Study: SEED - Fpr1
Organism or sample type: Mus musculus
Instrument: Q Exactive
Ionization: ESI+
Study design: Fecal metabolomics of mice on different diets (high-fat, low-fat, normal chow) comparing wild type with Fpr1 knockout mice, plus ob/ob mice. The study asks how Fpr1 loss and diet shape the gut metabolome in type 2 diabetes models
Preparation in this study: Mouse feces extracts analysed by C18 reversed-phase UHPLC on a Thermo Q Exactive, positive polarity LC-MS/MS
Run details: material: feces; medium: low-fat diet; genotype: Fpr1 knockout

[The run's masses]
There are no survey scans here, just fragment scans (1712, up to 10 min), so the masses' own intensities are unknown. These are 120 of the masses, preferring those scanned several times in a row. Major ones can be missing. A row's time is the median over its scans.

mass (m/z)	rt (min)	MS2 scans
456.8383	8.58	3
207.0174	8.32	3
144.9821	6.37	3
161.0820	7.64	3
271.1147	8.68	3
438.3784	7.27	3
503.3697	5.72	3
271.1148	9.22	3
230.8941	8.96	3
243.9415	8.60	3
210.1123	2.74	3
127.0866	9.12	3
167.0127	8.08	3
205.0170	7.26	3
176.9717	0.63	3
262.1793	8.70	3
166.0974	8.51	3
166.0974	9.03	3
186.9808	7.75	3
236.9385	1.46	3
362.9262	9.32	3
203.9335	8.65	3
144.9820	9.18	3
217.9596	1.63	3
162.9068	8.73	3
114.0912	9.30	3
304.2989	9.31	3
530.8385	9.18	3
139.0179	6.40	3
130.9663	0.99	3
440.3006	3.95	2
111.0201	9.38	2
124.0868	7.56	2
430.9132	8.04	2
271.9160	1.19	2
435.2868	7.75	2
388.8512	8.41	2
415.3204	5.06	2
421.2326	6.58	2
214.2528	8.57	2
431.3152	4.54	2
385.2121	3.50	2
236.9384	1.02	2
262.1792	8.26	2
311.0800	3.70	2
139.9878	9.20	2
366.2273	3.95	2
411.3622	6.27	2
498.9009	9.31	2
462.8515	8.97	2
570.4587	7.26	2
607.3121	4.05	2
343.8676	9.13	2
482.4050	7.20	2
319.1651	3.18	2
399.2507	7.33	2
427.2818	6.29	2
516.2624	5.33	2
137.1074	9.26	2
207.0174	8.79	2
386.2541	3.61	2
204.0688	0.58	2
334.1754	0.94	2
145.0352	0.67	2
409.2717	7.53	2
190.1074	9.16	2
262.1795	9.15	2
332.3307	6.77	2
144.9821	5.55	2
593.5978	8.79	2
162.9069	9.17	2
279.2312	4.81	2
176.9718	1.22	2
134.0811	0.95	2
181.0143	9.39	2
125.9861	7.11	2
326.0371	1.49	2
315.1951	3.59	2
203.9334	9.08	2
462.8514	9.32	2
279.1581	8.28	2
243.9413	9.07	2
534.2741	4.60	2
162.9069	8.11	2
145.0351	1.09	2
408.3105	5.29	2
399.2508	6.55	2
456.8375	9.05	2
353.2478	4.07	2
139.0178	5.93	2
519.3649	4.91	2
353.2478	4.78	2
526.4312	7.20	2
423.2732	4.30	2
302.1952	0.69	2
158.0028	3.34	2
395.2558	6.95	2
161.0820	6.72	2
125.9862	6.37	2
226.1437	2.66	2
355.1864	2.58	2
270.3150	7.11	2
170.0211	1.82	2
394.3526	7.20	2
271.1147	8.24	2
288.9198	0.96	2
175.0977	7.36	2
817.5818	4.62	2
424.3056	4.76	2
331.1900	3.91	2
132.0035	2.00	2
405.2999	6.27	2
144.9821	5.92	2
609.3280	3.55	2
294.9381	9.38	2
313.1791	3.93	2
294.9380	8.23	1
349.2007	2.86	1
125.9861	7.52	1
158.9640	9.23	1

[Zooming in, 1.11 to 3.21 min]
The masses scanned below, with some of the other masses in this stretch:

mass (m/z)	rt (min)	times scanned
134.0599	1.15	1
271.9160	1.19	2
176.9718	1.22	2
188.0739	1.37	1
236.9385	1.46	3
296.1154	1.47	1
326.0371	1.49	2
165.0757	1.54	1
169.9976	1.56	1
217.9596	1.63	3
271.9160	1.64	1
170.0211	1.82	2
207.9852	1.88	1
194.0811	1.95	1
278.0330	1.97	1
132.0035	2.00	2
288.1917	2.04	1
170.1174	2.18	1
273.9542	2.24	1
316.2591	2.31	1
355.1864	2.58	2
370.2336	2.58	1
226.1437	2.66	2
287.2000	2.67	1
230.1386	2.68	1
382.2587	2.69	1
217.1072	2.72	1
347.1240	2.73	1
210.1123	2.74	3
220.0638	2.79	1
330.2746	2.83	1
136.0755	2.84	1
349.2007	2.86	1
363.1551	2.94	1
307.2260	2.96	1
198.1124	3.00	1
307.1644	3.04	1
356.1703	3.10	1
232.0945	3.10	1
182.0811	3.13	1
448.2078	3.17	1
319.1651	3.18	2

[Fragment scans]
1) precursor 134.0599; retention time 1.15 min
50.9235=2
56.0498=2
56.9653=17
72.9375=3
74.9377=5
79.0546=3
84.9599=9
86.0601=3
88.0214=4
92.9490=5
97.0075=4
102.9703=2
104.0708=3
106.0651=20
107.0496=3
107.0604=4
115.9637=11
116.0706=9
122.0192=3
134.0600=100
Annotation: Best ion formula, uncertain: C8H8NO+.

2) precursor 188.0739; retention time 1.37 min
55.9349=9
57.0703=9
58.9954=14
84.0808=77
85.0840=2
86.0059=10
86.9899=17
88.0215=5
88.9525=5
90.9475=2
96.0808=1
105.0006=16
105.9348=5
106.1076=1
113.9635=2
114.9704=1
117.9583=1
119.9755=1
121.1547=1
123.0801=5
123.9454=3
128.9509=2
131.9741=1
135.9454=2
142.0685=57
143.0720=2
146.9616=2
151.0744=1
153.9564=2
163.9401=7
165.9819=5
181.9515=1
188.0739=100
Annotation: The ion is C8H14NO2S+. Class: Carboxylic acids and derivatives.
Peak formulas, by exact mass: 57.0703 C4H9+; 58.9954 C2H3S+; 84.0808 C5H10N+; 86.0059 C3H4NS+; 86.9899 C3H3OS+; 88.0215 C3H6NS+; 105.0006 C3H5O2S+ (loss of C5H9N); 123.0801 C8H11O+ (loss of H3NOS); 142.0685 C7H12NS+ (loss of CH2O2); 188.0739 precursor

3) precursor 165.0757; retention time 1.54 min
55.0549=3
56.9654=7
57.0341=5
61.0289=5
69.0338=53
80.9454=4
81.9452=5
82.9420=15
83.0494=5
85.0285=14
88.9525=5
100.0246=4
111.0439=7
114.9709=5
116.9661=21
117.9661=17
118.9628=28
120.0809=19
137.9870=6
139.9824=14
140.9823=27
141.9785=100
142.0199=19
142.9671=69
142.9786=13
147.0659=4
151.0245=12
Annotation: No annotation.

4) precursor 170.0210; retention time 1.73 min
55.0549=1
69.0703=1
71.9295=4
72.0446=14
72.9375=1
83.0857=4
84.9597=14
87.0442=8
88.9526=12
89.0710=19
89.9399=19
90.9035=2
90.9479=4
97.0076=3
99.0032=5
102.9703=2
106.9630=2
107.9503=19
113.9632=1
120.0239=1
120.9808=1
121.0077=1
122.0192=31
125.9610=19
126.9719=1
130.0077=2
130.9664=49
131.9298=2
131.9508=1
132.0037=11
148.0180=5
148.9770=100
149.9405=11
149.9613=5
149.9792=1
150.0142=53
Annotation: Reads as inorganic or metal-containing ion.

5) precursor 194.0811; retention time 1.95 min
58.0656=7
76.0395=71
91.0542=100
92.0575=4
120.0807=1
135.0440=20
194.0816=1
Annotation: C10H11NO3, seen as [M+H]+; assigned to Phenylacetylglycine, O=C(O)CNC(=O)Cc1ccccc1. Class: Carboxylic acids and derivatives.
Possible structures for C10H11NO3 [M+H]+ (probability): 0.93 Phenylacetylglycine, O=C(O)CNC(=O)Cc1ccccc1; 0.07 none of these
Peak formulas, by exact mass: 58.0656 C3H8N+; 76.0395 C2H6NO2+; 91.0542 C7H7+ benzyl/tropylium; 135.0440 C8H7O2+ (loss of C2H5NO); 194.0816 precursor

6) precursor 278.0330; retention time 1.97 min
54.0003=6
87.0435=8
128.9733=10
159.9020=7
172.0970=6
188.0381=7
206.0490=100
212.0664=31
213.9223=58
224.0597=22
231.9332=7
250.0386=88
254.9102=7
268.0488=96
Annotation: Losses from the precursor: CO to 250.0386. Small ions: 87.0435 C4H7O2+.

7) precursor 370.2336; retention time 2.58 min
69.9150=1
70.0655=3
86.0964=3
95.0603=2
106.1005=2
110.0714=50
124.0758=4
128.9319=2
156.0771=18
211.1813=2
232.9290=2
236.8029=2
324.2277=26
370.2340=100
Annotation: Best ion formula, uncertain: C18H32N3O5+. Class: Carboxylic acids and derivatives.
Peak formulas, by exact mass: 70.0655 C4H8N+; 86.0964 C5H12N+; 95.0603 C5H7N2+; 110.0714 C5H8N3+; 124.0758 C7H10NO+; 156.0771 C6H10N3O2+; 324.2277 C17H30N3O3+ (loss of CH2O2); 370.2340 precursor

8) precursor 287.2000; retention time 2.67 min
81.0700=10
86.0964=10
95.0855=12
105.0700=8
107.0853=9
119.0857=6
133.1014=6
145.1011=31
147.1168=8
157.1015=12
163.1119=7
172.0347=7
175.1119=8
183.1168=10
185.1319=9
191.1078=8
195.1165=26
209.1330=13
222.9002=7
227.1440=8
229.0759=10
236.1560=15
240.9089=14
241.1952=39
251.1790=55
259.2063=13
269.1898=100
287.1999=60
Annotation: Formula only (level 4): ion C19H27O2+; adduct uncertain.
Peak formulas, by exact mass: 81.0700 C6H9+; 95.0855 C7H11+; 105.0700 C8H9+; 107.0853 C8H11+; 119.0857 C9H11+; 133.1014 C10H13+; 145.1011 C11H13+; 147.1168 C11H15+; 157.1015 C12H13+; 163.1119 C11H15O+; 175.1119 C12H15O+; 183.1168 C14H15+; 185.1319 C14H17+; 209.1330 C16H17+; 227.1440 C16H19O+ (loss of C3H8O); 236.1560 C18H20+•; 241.1952 C18H25+ (loss of CH2O2); 251.1790 C19H23+ (loss of 2 H2O); 259.2063 C18H27O+ (loss of CO); 269.1898 C19H25O+ (loss of H2O); 287.1999 precursor

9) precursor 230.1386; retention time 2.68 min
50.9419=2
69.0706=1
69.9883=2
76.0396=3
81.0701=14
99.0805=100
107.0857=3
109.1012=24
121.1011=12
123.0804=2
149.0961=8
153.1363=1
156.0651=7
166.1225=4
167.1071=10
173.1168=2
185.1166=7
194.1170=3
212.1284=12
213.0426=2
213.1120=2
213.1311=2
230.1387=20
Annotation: The ion is C11H20NO4+. Class: Carboxylic acids and derivatives.
Peak formulas, by exact mass: 81.0701 C6H9+; 99.0805 C6H11O+; 109.1012 C8H13+; 121.1011 C9H13+; 149.0961 C10H13O+; 156.0651 C7H10NO3+ (loss of C4H10O); 167.1071 C10H15O2+ (loss of CH5NO2); 185.1166 C10H17O3+ (loss of CH3NO); 212.1284 C11H18NO3+ (loss of H2O); 230.1387 precursor

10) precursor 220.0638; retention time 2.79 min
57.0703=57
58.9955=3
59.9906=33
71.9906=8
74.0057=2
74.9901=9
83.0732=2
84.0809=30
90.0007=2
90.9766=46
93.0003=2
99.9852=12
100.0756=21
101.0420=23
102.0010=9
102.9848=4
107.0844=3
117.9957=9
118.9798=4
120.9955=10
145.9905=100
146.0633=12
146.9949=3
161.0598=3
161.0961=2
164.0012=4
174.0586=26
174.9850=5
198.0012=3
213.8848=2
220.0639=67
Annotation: C8H14NO4S+; most likely C8H13NO4S as [M+H]+. No structure assigned.
Peak formulas, by exact mass: 57.0703 C4H9+; 59.9906 CH2NS+; 71.9906 C2H2NS+; 74.9901 C2H3OS+; 84.0809 C5H10N+; 99.9852 C3H2NOS+; 100.0756 C5H10NO+; 101.0420 C5H9S+; 102.0010 C3H4NOS+; 117.9957 C3H4NO2S+; 120.9955 C3H5O3S+ (loss of C5H9NO); 145.9905 C4H4NO3S+ (loss of C4H10O); 146.0633 C6H12NOS+ (loss of C2H2O3); 164.0012 C4H6NO4S+ (loss of C4H8); 174.0586 C7H12NO2S+ (loss of CH2O2); 220.0639 precursor

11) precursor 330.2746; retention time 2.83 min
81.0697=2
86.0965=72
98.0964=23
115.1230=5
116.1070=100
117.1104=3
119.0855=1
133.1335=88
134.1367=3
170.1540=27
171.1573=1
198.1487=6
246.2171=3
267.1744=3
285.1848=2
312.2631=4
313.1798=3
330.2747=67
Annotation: C17H36N3O3+; most likely C17H35N3O3 as [M+H]+. No structure assigned. Class: Carboxylic acids and derivatives.
Peak formulas, by exact mass: 86.0965 C5H12N+; 98.0964 C6H12N+; 115.1230 C6H15N2+; 116.1070 C6H14NO+; 133.1335 C6H17N2O+; 170.1540 C10H20NO+; 198.1487 C11H20NO2+; 330.2747 precursor

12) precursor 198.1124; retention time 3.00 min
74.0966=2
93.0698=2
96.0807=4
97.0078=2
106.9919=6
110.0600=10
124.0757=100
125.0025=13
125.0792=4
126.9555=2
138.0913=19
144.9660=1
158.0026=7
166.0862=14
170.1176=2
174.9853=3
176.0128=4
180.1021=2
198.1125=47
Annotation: C10H16NO3+; most likely C10H15NO3 as [M+H]+. No structure assigned.
Peak formulas, by exact mass: 110.0600 C6H8NO+ (loss of C4H8O2); 124.0757 C7H10NO+ (loss of C3H6O2); 138.0913 C8H12NO+ (loss of C2H4O2); 166.0862 C9H12NO2+ (loss of CH4O); 198.1125 precursor

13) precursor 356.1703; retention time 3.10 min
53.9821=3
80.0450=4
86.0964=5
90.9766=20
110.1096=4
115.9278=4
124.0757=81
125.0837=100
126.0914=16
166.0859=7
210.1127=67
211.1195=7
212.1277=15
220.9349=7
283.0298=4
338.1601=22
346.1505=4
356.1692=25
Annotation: The ion is C17H26NO7+.
Peak formulas, by exact mass: 86.0964 C5H12N+; 124.0757 C7H10NO+; 126.0914 C7H12NO+; 166.0859 C9H12NO2+; 210.1127 C11H16NO3+; 212.1277 C11H18NO3+; 338.1601 C17H24NO6+ (loss of H2O); 356.1692 precursor

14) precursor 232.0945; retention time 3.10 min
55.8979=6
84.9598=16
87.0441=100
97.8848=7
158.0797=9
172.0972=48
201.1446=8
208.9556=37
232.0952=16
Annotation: The ion is C11H15NNaO3+. Another ion of the same compound would help confirm this.
Peak formulas, by exact mass: 87.0441 C4H7O2+; 172.0972 C8H14NO3+ (loss of C3HNa); 232.0952 precursor

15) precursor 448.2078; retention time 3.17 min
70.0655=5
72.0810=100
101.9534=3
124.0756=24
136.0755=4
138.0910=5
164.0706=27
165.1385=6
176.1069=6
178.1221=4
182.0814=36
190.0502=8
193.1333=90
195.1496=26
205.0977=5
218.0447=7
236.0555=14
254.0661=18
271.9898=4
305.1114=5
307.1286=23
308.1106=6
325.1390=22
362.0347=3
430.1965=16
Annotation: C22H30N3O7+; most likely C22H29N3O7 as [M+H]+. No structure assigned.
Peak formulas, by exact mass: 70.0655 C4H8N+; 72.0810 C4H10N+; 124.0756 C7H10NO+; 136.0755 C8H10NO+; 138.0910 C8H12NO+; 164.0706 C9H10NO2+; 165.1385 C10H17N2+; 176.1069 C11H14NO+; 178.1221 C11H16NO+; 182.0814 C9H12NO3+; 190.0502 C10H8NO3+; 193.1333 C11H17N2O+; 195.1496 C11H19N2O+; 205.0977 C11H13N2O2+; 218.0447 C11H8NO4+; 236.0555 C11H10NO5+; 254.0661 C11H12NO6+; 307.1286 C15H19N2O5+; 325.1390 C15H21N2O6+; 430.1965 C22H28N3O6+ (loss of H2O)

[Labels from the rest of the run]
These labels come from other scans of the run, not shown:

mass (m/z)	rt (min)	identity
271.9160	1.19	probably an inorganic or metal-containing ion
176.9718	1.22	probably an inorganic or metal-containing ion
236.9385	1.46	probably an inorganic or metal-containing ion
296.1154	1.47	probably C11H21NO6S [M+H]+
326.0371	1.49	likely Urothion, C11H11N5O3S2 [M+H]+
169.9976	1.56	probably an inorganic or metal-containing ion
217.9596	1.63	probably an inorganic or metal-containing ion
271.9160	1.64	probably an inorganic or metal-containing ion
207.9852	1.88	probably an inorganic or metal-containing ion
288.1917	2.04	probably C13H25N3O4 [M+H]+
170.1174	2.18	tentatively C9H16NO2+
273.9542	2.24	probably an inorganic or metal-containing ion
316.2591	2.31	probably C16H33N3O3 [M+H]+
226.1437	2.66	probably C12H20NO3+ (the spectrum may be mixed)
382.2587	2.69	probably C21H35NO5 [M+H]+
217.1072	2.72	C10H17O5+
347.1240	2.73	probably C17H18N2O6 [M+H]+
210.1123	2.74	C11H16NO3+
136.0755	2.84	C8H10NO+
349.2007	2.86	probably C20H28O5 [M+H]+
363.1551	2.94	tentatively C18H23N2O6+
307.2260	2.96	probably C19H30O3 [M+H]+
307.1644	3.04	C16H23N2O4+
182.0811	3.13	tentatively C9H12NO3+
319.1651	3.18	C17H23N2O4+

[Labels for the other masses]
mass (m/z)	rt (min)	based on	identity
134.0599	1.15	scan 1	tentatively C8H8NO+
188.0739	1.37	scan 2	C8H14NO2S+
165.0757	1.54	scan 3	unassigned
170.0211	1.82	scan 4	probably an inorganic or metal-containing ion
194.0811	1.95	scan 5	Phenylacetylglycine, C10H11NO3 [M+H]+
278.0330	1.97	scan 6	unassigned
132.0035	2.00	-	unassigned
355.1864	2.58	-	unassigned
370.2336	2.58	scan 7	tentatively C18H32N3O5+
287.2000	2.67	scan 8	C19H27O2+
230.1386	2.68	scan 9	C11H20NO4+
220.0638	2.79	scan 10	probably C8H13NO4S [M+H]+
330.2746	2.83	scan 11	probably C17H35N3O3 [M+H]+
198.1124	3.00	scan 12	probably C10H15NO3 [M+H]+
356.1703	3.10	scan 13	C17H26NO7+
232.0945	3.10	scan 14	probably C11H15NNaO3+
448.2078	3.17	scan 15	probably C22H29N3O7 [M+H]+